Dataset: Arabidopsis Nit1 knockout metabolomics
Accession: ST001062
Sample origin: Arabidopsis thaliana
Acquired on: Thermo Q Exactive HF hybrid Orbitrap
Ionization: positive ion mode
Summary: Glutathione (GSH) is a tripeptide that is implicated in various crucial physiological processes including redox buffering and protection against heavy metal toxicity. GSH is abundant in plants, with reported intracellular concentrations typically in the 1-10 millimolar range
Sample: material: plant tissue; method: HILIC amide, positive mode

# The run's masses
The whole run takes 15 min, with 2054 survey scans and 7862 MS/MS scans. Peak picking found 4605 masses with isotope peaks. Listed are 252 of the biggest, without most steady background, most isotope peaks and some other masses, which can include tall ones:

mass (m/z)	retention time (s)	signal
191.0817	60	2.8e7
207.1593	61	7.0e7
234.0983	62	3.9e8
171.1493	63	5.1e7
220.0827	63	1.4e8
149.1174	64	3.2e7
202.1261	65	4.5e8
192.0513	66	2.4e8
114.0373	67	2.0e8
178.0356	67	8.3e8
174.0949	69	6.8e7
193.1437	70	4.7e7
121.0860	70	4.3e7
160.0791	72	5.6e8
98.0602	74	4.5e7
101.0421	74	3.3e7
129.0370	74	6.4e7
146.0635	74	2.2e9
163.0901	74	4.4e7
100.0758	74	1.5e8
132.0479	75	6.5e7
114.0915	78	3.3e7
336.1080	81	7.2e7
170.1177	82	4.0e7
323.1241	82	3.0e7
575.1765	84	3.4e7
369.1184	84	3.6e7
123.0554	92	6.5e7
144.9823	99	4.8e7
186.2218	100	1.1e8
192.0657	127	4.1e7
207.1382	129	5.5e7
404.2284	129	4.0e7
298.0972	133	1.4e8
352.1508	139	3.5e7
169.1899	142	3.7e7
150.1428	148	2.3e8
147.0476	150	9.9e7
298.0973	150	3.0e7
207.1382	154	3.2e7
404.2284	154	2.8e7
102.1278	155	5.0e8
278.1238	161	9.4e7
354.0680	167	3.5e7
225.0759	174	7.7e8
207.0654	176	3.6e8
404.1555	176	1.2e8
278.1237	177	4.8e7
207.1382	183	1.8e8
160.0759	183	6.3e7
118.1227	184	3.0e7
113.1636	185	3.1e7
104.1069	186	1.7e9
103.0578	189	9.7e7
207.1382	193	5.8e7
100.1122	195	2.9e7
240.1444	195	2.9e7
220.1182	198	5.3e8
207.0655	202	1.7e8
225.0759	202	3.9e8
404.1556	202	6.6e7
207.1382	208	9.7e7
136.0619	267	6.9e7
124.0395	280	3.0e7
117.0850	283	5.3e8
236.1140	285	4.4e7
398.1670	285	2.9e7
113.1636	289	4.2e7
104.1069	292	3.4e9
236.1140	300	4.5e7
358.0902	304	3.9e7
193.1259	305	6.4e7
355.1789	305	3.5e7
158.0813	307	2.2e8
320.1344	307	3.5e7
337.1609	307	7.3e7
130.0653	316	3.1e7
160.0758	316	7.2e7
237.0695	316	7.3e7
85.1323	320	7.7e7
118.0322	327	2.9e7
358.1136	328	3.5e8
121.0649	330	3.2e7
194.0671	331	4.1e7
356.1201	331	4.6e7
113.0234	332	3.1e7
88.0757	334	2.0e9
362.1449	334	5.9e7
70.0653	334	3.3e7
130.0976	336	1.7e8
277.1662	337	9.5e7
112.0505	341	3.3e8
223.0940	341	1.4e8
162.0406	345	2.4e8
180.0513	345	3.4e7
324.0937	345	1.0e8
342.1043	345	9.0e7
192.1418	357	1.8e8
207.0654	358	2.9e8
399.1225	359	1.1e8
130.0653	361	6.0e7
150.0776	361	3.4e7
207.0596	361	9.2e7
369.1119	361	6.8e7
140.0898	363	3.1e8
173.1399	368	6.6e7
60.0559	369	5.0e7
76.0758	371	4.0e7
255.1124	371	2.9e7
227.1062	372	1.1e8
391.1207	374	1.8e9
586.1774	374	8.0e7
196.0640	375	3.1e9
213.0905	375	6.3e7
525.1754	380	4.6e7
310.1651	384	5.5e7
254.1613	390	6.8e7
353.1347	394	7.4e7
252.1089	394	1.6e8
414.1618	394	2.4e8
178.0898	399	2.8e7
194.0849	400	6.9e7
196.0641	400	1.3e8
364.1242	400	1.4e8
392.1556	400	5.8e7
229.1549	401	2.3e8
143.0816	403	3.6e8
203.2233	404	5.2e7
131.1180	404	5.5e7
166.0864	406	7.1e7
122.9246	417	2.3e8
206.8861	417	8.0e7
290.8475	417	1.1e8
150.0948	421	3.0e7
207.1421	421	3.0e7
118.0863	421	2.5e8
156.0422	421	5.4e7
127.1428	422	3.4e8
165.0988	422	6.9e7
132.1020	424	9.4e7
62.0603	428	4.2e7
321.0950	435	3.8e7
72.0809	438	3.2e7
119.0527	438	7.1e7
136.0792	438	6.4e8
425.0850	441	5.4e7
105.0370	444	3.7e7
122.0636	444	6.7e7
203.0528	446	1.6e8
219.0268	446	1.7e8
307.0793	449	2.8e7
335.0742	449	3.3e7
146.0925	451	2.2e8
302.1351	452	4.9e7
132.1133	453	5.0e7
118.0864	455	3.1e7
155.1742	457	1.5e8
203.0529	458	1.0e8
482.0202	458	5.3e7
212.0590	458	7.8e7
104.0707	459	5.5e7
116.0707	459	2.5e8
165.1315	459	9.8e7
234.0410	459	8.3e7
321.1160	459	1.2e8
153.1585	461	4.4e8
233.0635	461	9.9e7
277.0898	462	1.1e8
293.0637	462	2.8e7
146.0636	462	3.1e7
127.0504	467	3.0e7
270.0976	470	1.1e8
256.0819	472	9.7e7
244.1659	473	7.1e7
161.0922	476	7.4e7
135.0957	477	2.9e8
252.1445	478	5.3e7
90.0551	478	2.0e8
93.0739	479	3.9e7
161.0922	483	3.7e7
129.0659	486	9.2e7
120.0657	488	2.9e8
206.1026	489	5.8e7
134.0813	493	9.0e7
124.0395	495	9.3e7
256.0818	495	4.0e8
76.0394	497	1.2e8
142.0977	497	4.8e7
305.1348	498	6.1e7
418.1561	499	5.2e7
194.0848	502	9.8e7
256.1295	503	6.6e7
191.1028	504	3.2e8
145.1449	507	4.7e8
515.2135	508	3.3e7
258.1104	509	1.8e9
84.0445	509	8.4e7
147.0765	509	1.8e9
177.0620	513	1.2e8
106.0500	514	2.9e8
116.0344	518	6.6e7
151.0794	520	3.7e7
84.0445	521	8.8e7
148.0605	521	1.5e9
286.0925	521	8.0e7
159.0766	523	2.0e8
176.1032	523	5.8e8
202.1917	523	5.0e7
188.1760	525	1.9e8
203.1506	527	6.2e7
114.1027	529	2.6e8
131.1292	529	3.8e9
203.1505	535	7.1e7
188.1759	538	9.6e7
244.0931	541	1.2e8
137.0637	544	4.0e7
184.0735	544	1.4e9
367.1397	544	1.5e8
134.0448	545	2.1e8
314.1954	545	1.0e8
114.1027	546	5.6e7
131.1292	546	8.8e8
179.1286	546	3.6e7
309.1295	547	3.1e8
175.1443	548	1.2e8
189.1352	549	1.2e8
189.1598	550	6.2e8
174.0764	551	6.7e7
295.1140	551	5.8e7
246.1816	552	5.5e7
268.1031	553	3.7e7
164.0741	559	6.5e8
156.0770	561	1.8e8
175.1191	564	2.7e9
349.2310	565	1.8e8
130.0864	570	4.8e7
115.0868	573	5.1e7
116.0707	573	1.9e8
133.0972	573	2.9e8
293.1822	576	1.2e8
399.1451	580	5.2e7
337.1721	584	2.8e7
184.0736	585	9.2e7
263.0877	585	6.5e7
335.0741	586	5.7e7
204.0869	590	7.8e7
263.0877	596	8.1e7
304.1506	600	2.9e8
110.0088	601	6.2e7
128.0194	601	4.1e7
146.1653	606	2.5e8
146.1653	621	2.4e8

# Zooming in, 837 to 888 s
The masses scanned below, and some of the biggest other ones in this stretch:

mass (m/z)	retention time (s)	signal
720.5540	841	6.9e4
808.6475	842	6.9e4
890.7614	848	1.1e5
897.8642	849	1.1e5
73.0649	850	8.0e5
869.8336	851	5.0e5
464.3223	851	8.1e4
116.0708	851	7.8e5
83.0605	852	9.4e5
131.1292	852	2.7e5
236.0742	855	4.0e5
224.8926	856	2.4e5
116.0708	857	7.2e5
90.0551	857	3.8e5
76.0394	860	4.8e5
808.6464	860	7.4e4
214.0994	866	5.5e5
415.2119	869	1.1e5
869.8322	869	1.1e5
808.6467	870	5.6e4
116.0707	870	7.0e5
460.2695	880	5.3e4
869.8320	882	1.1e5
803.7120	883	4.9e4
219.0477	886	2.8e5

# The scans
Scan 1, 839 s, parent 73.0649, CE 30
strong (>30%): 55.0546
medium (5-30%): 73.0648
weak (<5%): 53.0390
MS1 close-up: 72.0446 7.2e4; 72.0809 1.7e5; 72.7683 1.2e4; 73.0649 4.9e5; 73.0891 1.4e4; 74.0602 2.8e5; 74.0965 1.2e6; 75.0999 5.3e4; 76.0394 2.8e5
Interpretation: Likely formula C4H8O ([M+H]+, ion C4H9O+). (p = 0.94).
Peak assignments: m/z 73.0648 precursor; m/z 55.0546 C4H7+ (loss of H2O)
Chance of each structure for C4H8O [M+H]+: Tetrahydrofuran, C1CCOC1 (0.34); Butanone, CCC(C)=O (0.08); 2-methylpropanal, CC(C)C=O (0.06); Cyclobutanol, OC1CCC1 (0.03); something else (0.49)

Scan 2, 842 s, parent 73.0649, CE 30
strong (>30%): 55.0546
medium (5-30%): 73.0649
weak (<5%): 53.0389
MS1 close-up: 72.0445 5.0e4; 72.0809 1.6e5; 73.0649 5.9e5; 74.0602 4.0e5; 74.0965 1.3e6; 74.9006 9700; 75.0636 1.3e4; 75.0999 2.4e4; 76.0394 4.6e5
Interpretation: Likely formula C4H8O ([M+H]+, ion C4H9O+). (p = 0.71). Class: Organooxygen compounds.
Peak assignments: m/z 73.0649 precursor; m/z 55.0546 C4H7+ (loss of H2O)
Chance of each structure for C4H8O [M+H]+: Butanone, CCC(C)=O (0.34); 2-methylpropanal, CC(C)C=O (0.19); Butanal, CCCC=O (0.06); something else (0.41)

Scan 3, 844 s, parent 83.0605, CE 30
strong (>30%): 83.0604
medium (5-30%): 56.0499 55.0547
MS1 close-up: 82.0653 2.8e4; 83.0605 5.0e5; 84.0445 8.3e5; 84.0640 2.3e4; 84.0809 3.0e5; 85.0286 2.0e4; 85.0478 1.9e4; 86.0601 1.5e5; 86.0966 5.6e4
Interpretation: Likely formula C4H6N2 ([M+H]+, ion C4H7N2+).

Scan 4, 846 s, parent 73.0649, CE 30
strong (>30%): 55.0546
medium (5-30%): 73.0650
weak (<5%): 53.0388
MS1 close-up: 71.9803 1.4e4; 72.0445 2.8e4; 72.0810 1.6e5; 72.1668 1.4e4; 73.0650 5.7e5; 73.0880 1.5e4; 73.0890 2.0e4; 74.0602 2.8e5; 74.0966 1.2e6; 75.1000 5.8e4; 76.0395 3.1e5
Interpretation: Likely formula C4H8O ([M+H]+, ion C4H9O+). (p = 0.95). Class: Organooxygen compounds.
Peak assignments: m/z 73.0650 precursor; m/z 55.0546 C4H7+ (loss of H2O)
Chance of each structure for C4H8O [M+H]+: Butanone, CCC(C)=O (0.47); 2-methylpropanal, CC(C)C=O (0.11); something else (0.42)

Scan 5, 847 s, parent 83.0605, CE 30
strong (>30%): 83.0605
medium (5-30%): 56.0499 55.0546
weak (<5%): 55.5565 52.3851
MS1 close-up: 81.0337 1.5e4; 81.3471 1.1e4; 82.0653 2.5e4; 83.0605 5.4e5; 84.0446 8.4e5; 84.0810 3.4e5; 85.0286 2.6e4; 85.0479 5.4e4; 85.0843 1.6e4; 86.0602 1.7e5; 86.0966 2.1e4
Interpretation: Likely formula C4H6N2 ([M+H]+, ion C4H7N2+).

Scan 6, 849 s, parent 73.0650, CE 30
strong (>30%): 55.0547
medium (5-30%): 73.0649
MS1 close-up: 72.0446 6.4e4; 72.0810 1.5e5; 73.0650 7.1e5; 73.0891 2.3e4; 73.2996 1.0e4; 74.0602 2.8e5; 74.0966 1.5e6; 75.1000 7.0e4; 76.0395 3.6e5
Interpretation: Composition C4H9O+; not identified further. (p = 1.00).
Peak assignments: m/z 73.0649 precursor; m/z 55.0547 C4H7+ (loss of H2O)
Chance of each structure for C4H8O [M+H]+: Butanone, CCC(C)=O (0.34); 2-methylpropanal, CC(C)C=O (0.20); Butanal, CCCC=O (0.06); something else (0.40)

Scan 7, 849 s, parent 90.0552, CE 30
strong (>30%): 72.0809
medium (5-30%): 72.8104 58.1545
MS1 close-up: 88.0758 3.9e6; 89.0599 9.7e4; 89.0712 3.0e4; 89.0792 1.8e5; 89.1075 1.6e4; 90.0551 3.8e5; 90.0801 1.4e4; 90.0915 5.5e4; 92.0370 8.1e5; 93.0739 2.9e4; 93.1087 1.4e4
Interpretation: Composition C3H8NO2+; not identified further. A better scan would help confirm this. Some main peaks are unassigned, so the spectrum may be mixed.

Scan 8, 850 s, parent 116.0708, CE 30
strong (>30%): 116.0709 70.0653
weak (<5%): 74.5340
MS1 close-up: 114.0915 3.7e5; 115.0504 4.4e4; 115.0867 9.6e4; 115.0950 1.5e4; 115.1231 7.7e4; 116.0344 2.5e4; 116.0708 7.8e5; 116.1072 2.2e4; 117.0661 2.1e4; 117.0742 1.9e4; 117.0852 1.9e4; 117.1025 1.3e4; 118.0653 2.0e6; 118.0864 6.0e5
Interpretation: [M+H]+ of C5H9NO2, probably Proline, O=C(O)C1CCCN1. (p = 0.89). Class: Carboxylic acids and derivatives. A better scan would help confirm this.
Peak assignments: m/z 116.0709 precursor; m/z 70.0653 C4H8N+ pyrrolinium (proline/pyrrolidine immonium)
Chance of each structure for C5H9NO2 [M+H]+: Proline, O=C(O)C1CCCN1 (0.89); something else (0.11)

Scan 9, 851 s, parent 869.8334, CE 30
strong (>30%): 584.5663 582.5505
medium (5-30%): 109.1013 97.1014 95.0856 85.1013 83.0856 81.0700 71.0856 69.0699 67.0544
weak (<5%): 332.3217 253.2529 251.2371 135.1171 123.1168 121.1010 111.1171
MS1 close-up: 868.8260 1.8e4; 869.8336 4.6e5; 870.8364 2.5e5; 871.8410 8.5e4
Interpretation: Fragments with one fitting formula: 109.1013 C8H13+, 97.1014 C7H13+, 95.0856 C7H11+, 85.1013 C6H13+, 83.0856 C6H11+, 81.0700 C6H9+, 71.0856 C5H11+, 69.0699 C5H9+, 67.0544 C5H7+.

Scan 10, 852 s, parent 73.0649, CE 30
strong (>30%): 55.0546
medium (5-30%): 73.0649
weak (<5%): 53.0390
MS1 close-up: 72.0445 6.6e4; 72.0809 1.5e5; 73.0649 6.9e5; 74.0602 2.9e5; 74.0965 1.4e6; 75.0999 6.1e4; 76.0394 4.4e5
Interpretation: Likely formula C4H8O ([M+H]+, ion C4H9O+). (p = 0.71). Class: Organooxygen compounds.
Peak assignments: m/z 73.0649 precursor; m/z 55.0546 C4H7+ (loss of H2O)
Chance of each structure for C4H8O [M+H]+: Butanone, CCC(C)=O (0.34); 2-methylpropanal, CC(C)C=O (0.18); Butanal, CCCC=O (0.06); something else (0.42)

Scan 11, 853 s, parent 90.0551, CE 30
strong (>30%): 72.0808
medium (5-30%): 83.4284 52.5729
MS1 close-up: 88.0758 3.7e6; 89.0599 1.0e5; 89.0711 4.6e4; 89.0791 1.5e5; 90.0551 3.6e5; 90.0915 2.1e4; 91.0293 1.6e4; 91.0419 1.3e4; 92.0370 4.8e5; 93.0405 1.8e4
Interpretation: Composition C3H8NO2+; not identified further. A better scan would help confirm this. Some main peaks are unassigned, so the spectrum may be mixed.

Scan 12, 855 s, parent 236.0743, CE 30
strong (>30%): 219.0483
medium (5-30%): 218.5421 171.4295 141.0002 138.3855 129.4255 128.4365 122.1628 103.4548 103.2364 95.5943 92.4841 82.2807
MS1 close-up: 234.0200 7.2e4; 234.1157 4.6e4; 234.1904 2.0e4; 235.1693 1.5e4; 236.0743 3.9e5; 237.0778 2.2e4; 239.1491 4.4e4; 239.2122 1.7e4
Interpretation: Ion formula probably C12H14NO2S+. (p = 0.86).
Peak assignments: m/z 219.0483 C12H11O2S+ (loss of NH3); m/z 141.0002 C6H5O2S+ (loss of C6H9N)

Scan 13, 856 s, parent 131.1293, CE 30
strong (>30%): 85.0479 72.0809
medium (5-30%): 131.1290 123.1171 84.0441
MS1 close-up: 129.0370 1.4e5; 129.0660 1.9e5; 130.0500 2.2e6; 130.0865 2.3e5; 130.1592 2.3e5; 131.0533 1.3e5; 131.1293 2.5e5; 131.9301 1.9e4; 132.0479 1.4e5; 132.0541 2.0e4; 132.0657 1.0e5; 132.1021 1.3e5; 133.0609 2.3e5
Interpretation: [M+H]+ of C5H14N4, probably Agmatine, N=C(N)NCCCCN.

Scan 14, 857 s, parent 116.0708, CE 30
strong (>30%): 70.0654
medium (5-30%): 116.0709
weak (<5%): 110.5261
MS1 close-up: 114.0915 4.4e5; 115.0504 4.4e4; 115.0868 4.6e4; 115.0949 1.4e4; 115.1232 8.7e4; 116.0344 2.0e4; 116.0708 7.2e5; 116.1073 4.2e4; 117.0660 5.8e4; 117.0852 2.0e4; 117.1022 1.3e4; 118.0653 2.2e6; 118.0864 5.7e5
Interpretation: Likely formula C5H9NO2 ([M+H]+, ion C5H10NO2+). (p = 0.72). Class: Carboxylic acids and derivatives. A better scan would help confirm this.
Peak assignments: m/z 116.0709 precursor; m/z 70.0654 C4H8N+ (loss of CH2O2)
Chance of each structure for C5H9NO2 [M+H]+: Proline, O=C(O)C1CCCN1 (0.32); something else (0.68)

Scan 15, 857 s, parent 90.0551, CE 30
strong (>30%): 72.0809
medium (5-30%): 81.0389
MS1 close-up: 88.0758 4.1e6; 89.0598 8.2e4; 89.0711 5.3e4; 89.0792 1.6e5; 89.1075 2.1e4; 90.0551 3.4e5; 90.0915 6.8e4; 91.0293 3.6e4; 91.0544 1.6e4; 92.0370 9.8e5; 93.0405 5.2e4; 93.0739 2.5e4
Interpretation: Composition C3H8NO2+; not identified further. A better scan would help confirm this. Some main peaks are unassigned, so the spectrum may be mixed.

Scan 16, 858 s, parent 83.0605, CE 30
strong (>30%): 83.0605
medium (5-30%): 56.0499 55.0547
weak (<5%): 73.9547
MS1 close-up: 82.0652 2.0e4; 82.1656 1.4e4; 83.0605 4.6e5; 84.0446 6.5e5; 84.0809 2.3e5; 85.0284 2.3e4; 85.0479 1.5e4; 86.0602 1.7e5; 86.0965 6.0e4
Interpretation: Likely formula C4H6N2 ([M+H]+, ion C4H7N2+).

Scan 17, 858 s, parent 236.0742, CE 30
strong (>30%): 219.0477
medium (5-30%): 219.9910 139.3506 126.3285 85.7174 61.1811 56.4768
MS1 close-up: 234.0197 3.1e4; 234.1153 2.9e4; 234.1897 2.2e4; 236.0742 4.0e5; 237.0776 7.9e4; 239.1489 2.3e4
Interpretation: Composition C12H14NO2S+; not identified further. A better scan would help confirm this. (p = 0.98).
Peak assignments: m/z 219.0477 C12H11O2S+ (loss of NH3)

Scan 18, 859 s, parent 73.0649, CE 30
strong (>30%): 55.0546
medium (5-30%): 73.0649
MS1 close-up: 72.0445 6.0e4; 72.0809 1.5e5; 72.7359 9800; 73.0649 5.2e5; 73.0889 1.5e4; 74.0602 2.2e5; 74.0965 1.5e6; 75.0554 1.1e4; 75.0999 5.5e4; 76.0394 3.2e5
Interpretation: Likely formula C4H8O ([M+H]+, ion C4H9O+). A better scan would help confirm this. (p = 0.82).
Peak assignments: m/z 73.0649 precursor; m/z 55.0546 C4H7+ (loss of H2O)
Chance of each structure for C4H8O [M+H]+: Butanal, CCCC=O (0.16); 2-methylpropanal, CC(C)C=O (0.08); Butanone, CCC(C)=O (0.06); Cyclobutanol, OC1CCC1 (0.05); Tetrahydrofuran, C1CCOC1 (0.03); something else (0.62)

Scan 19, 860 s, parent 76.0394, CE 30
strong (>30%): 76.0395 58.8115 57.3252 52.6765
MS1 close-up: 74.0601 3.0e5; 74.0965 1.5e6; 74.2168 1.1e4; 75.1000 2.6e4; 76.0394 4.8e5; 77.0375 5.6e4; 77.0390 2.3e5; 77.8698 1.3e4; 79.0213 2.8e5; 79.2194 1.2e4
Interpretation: Ion formula probably C2H6NO2+. A better scan would help confirm this. Some main peaks are unassigned, so the spectrum may be mixed.

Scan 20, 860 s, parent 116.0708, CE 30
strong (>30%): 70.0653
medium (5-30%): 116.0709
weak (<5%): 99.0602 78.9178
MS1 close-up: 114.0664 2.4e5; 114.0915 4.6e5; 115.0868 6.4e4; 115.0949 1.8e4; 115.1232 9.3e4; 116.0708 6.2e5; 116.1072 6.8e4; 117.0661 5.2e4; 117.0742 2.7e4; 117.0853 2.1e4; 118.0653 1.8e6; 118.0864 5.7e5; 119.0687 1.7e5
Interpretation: Likely formula C5H9NO2 ([M+H]+, ion C5H10NO2+). (p = 0.78). Class: Carboxylic acids and derivatives.
Peak assignments: m/z 116.0709 precursor; m/z 70.0653 C4H8N+ (loss of CH2O2)
Chance of each structure for C5H9NO2 [M+H]+: Proline, O=C(O)C1CCCN1 (0.36); something else (0.64)

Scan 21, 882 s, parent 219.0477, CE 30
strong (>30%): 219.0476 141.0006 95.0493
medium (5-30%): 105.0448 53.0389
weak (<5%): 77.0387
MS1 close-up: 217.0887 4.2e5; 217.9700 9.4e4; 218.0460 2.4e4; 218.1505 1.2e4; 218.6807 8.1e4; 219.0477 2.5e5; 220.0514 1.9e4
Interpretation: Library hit: Diphenylsulfone; C12H10O2S; [M+H]+; O=S(=O)(c1ccccc1)c1ccccc1. (Benzene and substituted derivatives).
Peak assignments: m/z 219.0476 precursor; m/z 141.0006 C6H5O2S+ (*S(=O)(=O)c1ccccc1); m/z 95.0493 C6H7O+; m/z 77.0387 C6H5+ phenyl; m/z 53.0389 C4H5+

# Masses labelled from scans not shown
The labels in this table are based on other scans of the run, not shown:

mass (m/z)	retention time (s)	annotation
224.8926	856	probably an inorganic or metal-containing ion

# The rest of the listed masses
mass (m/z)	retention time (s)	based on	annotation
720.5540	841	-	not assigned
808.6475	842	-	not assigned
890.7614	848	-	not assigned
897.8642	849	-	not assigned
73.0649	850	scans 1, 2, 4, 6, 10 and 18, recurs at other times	probably C4H8O [M+H]+ (perhaps background, or a peak's tail)
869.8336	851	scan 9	not assigned
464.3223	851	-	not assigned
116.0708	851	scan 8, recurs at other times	likely Proline, C5H9NO2 [M+H]+ (perhaps background, or a peak's tail)
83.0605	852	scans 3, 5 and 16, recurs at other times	probably C4H6N2 [M+H]+ (perhaps background, or a peak's tail)
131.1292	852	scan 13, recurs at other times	likely Agmatine, C5H14N4 [M+H]+ (perhaps background, or a peak's tail)
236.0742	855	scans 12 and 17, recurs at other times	tentatively C12H14NO2S+ (perhaps background, or a peak's tail)
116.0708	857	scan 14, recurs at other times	probably C5H9NO2 [M+H]+ (perhaps background, or a peak's tail)
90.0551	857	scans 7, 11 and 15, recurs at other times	probably C3H8NO2+ (the spectrum may be mixed) (perhaps background, or a peak's tail)
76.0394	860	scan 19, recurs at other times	tentatively C2H6NO2+ (the spectrum may be mixed) (perhaps background, or a peak's tail)
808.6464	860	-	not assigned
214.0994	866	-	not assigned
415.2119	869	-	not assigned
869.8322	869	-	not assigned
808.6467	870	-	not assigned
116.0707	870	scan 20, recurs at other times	probably C5H9NO2 [M+H]+ (perhaps background, or a peak's tail)
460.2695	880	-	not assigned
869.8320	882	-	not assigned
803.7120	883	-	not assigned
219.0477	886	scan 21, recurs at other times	putatively Diphenylsulfone, C12H10O2S [M+H]+, usually a lab contaminant (perhaps background, or a peak's tail)